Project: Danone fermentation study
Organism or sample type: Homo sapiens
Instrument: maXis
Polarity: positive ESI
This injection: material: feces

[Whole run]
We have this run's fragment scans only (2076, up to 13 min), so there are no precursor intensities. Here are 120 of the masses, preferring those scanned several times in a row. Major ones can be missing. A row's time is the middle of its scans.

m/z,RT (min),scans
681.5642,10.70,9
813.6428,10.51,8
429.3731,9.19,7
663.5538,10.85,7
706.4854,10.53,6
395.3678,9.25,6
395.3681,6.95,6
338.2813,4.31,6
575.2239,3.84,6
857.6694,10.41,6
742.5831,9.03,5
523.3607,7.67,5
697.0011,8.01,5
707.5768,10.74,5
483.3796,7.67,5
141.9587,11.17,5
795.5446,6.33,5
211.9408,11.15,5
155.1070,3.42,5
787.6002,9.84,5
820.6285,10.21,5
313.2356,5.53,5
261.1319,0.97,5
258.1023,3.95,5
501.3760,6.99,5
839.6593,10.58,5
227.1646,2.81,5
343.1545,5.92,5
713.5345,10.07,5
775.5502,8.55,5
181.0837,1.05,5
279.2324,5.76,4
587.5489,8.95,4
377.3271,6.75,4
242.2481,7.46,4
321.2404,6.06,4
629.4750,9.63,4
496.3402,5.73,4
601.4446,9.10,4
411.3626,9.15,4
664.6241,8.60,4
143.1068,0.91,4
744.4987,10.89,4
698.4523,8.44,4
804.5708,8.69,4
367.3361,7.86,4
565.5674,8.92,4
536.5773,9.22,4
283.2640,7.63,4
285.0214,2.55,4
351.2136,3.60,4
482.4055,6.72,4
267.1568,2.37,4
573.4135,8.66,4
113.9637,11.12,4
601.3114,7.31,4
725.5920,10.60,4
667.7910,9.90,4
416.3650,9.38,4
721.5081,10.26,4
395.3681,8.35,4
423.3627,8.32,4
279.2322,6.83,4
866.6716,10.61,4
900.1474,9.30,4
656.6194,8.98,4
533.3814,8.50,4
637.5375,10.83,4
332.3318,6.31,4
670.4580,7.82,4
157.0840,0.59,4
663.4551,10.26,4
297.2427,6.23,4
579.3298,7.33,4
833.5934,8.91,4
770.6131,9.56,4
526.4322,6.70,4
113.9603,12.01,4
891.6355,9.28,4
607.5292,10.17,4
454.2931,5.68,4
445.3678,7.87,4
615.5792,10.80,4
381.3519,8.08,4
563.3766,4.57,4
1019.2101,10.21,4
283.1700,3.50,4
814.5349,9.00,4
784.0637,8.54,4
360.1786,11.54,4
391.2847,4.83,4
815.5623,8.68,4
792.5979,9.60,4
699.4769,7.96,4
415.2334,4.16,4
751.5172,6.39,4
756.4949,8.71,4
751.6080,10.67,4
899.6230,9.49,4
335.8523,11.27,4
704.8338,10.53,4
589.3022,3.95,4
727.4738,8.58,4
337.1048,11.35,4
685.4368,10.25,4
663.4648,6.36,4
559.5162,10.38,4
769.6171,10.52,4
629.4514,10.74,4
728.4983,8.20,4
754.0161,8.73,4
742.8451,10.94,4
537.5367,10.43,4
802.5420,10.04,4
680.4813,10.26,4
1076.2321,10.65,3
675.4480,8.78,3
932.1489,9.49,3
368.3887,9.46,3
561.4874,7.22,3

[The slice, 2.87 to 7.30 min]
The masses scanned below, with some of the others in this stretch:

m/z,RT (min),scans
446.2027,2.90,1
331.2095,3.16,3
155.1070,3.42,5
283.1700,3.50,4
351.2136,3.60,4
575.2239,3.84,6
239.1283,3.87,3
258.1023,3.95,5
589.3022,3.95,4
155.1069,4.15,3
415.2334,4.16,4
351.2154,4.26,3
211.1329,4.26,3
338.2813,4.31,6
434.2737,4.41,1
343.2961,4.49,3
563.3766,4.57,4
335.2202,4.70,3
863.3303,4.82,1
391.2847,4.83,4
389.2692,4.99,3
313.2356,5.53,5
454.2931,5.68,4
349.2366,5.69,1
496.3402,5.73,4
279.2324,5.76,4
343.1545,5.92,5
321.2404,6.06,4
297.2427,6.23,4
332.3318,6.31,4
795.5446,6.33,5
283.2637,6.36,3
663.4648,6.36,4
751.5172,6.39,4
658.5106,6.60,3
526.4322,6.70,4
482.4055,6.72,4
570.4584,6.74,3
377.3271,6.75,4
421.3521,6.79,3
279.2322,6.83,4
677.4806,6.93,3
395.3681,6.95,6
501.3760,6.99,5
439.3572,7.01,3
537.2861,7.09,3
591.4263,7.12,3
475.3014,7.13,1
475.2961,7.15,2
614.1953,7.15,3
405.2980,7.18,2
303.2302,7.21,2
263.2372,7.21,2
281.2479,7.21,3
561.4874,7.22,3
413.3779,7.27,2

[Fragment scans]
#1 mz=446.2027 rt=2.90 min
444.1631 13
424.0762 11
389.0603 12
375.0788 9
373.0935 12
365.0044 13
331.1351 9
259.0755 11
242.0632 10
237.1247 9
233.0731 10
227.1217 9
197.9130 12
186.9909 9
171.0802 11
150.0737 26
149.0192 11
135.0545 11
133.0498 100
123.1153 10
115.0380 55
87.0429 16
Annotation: Ion C20H32NO10+, likely [M+NH4]+ of C20H28O10; structure open. (p = 0.83).
Peak formulas, by exact mass: 115.0380: C5H7O3+ | 133.0498: C5H9O4+ | 171.0802: C12H11O+
Candidates for C20H28O10 [M+NH4]+, with the chance of each: Furcatin, C=CCc1ccc(OC2OC(COC3OCC(O)(CO)C3O)C(O)C(O)C2O)cc1 21% | CC=Cc1ccc(OC2OC(COC3OCC(O)(CO)C3O)C(O)C(O)C2O)cc1 11% | CC=Cc1ccc(OC2OC(CO)C(O)C(O)C2OC2OCC(O)(CO)C2O)cc1 8% | C=CCc1ccc(OC2OC(COC3OCC(O)C(O)C3O)C(O)C(O)C2O)cc1 4% | none of these 56%

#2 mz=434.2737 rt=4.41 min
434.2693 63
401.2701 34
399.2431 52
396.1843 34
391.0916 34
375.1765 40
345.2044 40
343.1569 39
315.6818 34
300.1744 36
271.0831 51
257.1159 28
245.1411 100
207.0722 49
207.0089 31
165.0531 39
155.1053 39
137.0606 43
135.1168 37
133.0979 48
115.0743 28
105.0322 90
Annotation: By mass alone: 135.1168 C10H15+.

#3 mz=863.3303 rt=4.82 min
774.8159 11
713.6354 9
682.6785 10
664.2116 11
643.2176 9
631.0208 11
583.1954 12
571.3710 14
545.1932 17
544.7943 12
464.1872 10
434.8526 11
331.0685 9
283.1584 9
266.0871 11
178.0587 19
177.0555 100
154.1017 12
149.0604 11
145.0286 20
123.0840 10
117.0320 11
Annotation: Unknown.

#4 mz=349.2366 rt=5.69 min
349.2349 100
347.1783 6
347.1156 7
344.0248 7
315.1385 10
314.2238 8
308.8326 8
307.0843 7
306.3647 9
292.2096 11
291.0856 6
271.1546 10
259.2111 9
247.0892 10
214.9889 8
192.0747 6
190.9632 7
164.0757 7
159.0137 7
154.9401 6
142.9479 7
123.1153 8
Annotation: Best ion formula, uncertain: C19H34NaO4+. This ion alone may not settle the call.

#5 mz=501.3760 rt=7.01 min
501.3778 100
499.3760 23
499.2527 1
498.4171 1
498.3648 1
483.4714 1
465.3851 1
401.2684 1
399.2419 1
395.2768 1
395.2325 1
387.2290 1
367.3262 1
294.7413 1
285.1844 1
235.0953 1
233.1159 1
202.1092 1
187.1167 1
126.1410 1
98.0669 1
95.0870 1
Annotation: Best ion formula, uncertain: C26H54NaO7+. This ion alone may not settle the call.

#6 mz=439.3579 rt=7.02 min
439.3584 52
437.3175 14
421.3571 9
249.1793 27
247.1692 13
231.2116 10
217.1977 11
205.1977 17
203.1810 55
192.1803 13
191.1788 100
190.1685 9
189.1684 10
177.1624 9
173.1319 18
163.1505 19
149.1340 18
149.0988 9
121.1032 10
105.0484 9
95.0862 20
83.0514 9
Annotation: The ion is C30H47O2+.

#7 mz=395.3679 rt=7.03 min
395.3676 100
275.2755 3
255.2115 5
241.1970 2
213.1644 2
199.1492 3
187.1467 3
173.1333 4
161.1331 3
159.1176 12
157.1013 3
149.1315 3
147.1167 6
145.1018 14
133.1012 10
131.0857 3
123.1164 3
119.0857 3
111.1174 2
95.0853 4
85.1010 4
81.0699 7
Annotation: Best ion formula, uncertain: C29H47+. (p = 0.88). Class: Steroids and steroid derivatives.
Peak formulas, by exact mass: 81.0699: C6H9+ | 85.1010: C6H13+ | 95.0853: C7H11+ | 111.1174: C8H15+ | 119.0857: C9H11+ | 123.1164: C9H15+ | 131.0857: C10H11+ | 133.1012: C10H13+ | 145.1018: C11H13+ | 147.1167: C11H15+ | 149.1315: C11H17+ | 157.1013: C12H13+ | 159.1176: C12H15+ | 161.1331: C12H17+ | 213.1644: C16H21+ loss of C13H26 | 255.2115: C19H27+ loss of C10H20 | 395.3676: precursor
Candidates, with the chance of each: Ikshusterol, CCC(CCC(C)C1CCC2C3C(O)C=C4CC(O)CCC4(C)C3CCC12C)C(C)C as [M+H-2H2O]+ 19% | Stigmast-4-ene-3,6-diol, CCC(CCC(C)C1CCC2C3CC(O)C4=CC(O)CCC4(C)C3CCC12C)C(C)C as [M+H-2H2O]+ 4% | CCC(CCC(C)C1CCC2C3C=CC4=CC=CCC4(C)C3CCC12C)C(C)C as [M+H]+ 4% | none of these 73%

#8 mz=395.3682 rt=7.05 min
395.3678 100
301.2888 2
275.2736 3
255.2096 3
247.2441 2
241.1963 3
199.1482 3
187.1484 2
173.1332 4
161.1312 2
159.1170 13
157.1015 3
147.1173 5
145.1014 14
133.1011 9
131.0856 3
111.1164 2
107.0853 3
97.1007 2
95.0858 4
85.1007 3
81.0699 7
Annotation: Best ion formula, uncertain: C29H47+. (p = 0.88). Class: Steroids and steroid derivatives.
Peak formulas, by exact mass: 81.0699: C6H9+ | 85.1007: C6H13+ | 95.0858: C7H11+ | 97.1007: C7H13+ | 107.0853: C8H11+ | 111.1164: C8H15+ | 131.0856: C10H11+ | 133.1011: C10H13+ | 145.1014: C11H13+ | 147.1173: C11H15+ | 157.1015: C12H13+ | 159.1170: C12H15+ | 173.1332: C13H17+ | 187.1484: C14H19+ | 199.1482: C15H19+ loss of C14H28 | 255.2096: C19H27+ loss of C10H20 | 275.2736: C20H35+ loss of C9H12 | 301.2888: C22H37+ loss of C7H10 | 395.3678: precursor
Candidates, with the chance of each: Ikshusterol, CCC(CCC(C)C1CCC2C3C(O)C=C4CC(O)CCC4(C)C3CCC12C)C(C)C as [M+H-2H2O]+ 19% | Stigmast-4-ene-3,6-diol, CCC(CCC(C)C1CCC2C3CC(O)C4=CC(O)CCC4(C)C3CCC12C)C(C)C as [M+H-2H2O]+ 4% | CCC(CCC(C)C1CCC2C3C=CC4=CC=CCC4(C)C3CCC12C)C(C)C as [M+H]+ 4% | none of these 73%

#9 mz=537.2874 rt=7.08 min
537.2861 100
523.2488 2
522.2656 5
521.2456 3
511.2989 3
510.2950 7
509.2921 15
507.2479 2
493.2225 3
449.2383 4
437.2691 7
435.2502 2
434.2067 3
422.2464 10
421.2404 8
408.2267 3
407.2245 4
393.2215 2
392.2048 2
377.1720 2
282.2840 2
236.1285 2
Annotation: Ion C33H37N4O3+, likely [M+H]+ of C33H36N4O3; structure open. (p = 0.76). Class: Tetrapyrroles and derivatives.
Peak formulas, by exact mass: 236.1285: C13H18NO3+ | 377.1720: C22H23N3O3+• | 393.2215: C29H29O+ loss of C4H8N4O2 | 408.2267: C24H30N3O3+ loss of C9H7N | 422.2464: C30H32NO+ loss of C3H5N3O2 | 435.2502: C26H33N3O3+• | 437.2691: C29H33N4+ loss of C4H4O3 | 493.2225: C30H29N4O3+ loss of C3H8 | 509.2921: C32H37N4O2+ loss of CO | 537.2861: precursor

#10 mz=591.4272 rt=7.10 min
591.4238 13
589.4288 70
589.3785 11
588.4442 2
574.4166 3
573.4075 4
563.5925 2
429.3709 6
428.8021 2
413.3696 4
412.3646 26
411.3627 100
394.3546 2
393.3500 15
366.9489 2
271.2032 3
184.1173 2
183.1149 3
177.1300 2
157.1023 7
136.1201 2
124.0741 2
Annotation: Best ion formula, uncertain: C35H59O7+. (p = 0.72).
Peak formulas, by exact mass: 393.3500: C29H45+ loss of C6H14O7 | 411.3627: C29H47O+ loss of C6H12O6 | 429.3709: C29H49O2+ loss of C6H10O5 | 591.4238: precursor
Candidates for C35H58O7 [M+H]+, with the chance of each: CCC(CCC(C)C1CCC2C3C(=O)C=C4CC(OC5OC(CO)C(O)C(O)C5O)CCC4(C)C3CCC12C)C(C)C 29% | none of these 71%

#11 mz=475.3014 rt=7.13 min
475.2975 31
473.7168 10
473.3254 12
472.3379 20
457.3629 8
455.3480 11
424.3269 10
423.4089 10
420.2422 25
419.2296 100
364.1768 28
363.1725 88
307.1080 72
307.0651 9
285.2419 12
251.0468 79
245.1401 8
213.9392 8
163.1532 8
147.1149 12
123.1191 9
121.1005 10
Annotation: By mass alone: 121.1005 C9H13+.

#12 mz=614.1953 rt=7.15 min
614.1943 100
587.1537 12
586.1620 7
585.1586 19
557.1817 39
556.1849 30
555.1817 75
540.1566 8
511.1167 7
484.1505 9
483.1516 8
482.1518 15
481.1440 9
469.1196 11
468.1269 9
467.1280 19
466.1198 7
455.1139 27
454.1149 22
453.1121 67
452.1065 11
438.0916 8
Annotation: Losses from the precursor: C5H8O4 to 482.1518.

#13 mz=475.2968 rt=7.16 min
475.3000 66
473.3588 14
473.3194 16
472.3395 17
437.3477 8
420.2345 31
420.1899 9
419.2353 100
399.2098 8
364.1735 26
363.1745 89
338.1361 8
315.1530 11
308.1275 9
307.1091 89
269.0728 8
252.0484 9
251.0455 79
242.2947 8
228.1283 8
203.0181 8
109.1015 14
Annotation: Losses from the precursor: C4H8 to 419.2353. By mass alone: 109.1015 C8H13+.

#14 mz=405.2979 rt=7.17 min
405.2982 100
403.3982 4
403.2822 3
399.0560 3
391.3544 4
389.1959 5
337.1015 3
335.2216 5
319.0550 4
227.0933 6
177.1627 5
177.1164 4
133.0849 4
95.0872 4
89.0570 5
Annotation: The ion is C23H42NaO4+. This ion alone may not settle the call.

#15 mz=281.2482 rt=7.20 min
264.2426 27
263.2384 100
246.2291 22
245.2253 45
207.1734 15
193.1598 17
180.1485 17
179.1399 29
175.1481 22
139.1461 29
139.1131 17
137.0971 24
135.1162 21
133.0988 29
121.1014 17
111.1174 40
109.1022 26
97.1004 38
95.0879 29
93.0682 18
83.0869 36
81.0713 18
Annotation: The ion is C18H33O2+. This scan alone may not settle the call.

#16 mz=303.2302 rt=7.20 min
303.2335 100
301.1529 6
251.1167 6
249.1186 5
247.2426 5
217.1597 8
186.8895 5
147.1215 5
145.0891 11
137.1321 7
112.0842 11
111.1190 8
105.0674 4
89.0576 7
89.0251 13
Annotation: Best ion formula, uncertain: C20H31O2+. This scan alone may not settle the call.

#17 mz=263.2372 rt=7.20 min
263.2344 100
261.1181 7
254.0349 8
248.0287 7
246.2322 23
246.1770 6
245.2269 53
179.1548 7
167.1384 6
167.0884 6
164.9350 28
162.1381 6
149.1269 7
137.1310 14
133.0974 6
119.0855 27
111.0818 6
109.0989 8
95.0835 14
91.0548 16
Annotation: Losses from the precursor: H2O to 245.2269. By mass alone: 119.0855 C9H11+, 91.0548 C7H7+. Often a marker: 91.0548 (benzyl or tropylium); isomers are possible.

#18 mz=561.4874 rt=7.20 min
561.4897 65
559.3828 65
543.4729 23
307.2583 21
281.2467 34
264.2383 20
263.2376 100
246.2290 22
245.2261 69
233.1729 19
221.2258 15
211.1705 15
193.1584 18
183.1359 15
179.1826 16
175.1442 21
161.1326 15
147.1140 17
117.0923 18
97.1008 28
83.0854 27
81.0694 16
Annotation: Best ion formula, uncertain: C36H65O4+. This scan alone may not settle the call. (p = 0.81).
Peak formulas, by exact mass: 81.0694: C6H9+ | 83.0854: C6H11+ | 97.1008: C7H13+ | 161.1326: C12H17+ | 193.1584: C13H21O+ | 221.2258: C16H29+ | 245.2261: C18H29+ | 263.2376: C18H31O+ | 281.2467: C18H33O2+ | 561.4897: precursor

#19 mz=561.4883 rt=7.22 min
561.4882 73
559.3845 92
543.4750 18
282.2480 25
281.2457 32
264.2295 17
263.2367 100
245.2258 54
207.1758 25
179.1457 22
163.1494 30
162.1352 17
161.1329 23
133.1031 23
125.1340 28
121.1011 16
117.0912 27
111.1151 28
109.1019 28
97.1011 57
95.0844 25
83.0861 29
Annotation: The ion is C36H65O4+. This scan alone may not settle the call.

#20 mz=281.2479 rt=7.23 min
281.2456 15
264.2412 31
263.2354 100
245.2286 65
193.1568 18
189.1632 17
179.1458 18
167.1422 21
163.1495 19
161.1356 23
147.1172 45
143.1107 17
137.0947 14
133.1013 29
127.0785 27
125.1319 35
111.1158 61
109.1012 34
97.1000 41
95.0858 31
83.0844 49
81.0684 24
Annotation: The ion is C18H33O2+. This scan alone may not settle the call.

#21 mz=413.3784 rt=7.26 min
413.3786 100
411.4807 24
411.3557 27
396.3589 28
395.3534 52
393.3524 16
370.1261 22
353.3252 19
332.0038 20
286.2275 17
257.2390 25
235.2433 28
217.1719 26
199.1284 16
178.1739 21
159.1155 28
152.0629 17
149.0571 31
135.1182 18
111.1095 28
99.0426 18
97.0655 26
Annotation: Best ion formula, uncertain: C29H49O+.

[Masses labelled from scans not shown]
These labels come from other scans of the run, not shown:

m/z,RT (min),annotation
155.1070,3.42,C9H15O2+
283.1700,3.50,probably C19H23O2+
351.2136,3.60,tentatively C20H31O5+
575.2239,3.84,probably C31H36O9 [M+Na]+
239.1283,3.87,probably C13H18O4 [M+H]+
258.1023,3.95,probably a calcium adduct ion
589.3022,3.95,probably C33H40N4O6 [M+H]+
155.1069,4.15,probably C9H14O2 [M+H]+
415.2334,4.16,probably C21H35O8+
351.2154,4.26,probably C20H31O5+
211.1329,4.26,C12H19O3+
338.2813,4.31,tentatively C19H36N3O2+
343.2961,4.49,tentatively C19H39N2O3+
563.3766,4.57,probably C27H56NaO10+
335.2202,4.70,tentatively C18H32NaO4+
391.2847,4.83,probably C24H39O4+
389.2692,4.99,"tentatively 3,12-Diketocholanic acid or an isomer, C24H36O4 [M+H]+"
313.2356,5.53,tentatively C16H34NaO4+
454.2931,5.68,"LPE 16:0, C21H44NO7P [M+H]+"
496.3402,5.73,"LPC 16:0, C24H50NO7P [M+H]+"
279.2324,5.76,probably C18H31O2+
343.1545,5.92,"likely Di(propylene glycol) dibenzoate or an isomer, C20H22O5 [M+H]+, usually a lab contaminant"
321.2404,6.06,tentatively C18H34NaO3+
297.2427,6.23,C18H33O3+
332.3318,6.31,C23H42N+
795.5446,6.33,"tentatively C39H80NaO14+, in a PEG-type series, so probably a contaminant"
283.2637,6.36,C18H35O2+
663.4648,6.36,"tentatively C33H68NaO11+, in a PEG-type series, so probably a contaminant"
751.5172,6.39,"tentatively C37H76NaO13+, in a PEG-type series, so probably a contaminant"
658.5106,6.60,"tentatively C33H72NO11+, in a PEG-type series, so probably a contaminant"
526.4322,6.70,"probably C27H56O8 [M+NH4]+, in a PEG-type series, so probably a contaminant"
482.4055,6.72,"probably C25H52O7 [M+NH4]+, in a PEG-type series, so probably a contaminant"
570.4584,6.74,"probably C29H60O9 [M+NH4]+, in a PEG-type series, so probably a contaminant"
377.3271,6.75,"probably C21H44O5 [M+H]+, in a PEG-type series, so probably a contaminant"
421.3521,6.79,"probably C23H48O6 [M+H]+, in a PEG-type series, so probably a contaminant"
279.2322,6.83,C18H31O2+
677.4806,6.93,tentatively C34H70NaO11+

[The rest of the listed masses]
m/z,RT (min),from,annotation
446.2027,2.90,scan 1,probably C20H28O10 [M+NH4]+
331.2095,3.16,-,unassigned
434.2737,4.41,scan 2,unassigned
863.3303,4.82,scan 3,unassigned
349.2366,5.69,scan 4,tentatively C19H34NaO4+
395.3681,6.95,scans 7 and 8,tentatively C29H47+
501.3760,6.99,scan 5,tentatively C26H54NaO7+
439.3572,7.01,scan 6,probably C30H47O2+
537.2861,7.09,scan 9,probably C33H36N4O3 [M+H]+
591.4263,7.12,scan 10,tentatively C35H59O7+
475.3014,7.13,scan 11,unassigned
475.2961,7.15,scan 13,unassigned
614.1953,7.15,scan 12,unassigned
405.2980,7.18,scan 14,probably C23H42NaO4+
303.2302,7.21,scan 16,tentatively C20H31O2+
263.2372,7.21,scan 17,unassigned
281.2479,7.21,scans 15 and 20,probably C18H33O2+
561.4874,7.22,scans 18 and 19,tentatively C36H65O4+
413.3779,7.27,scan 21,tentatively C29H49O+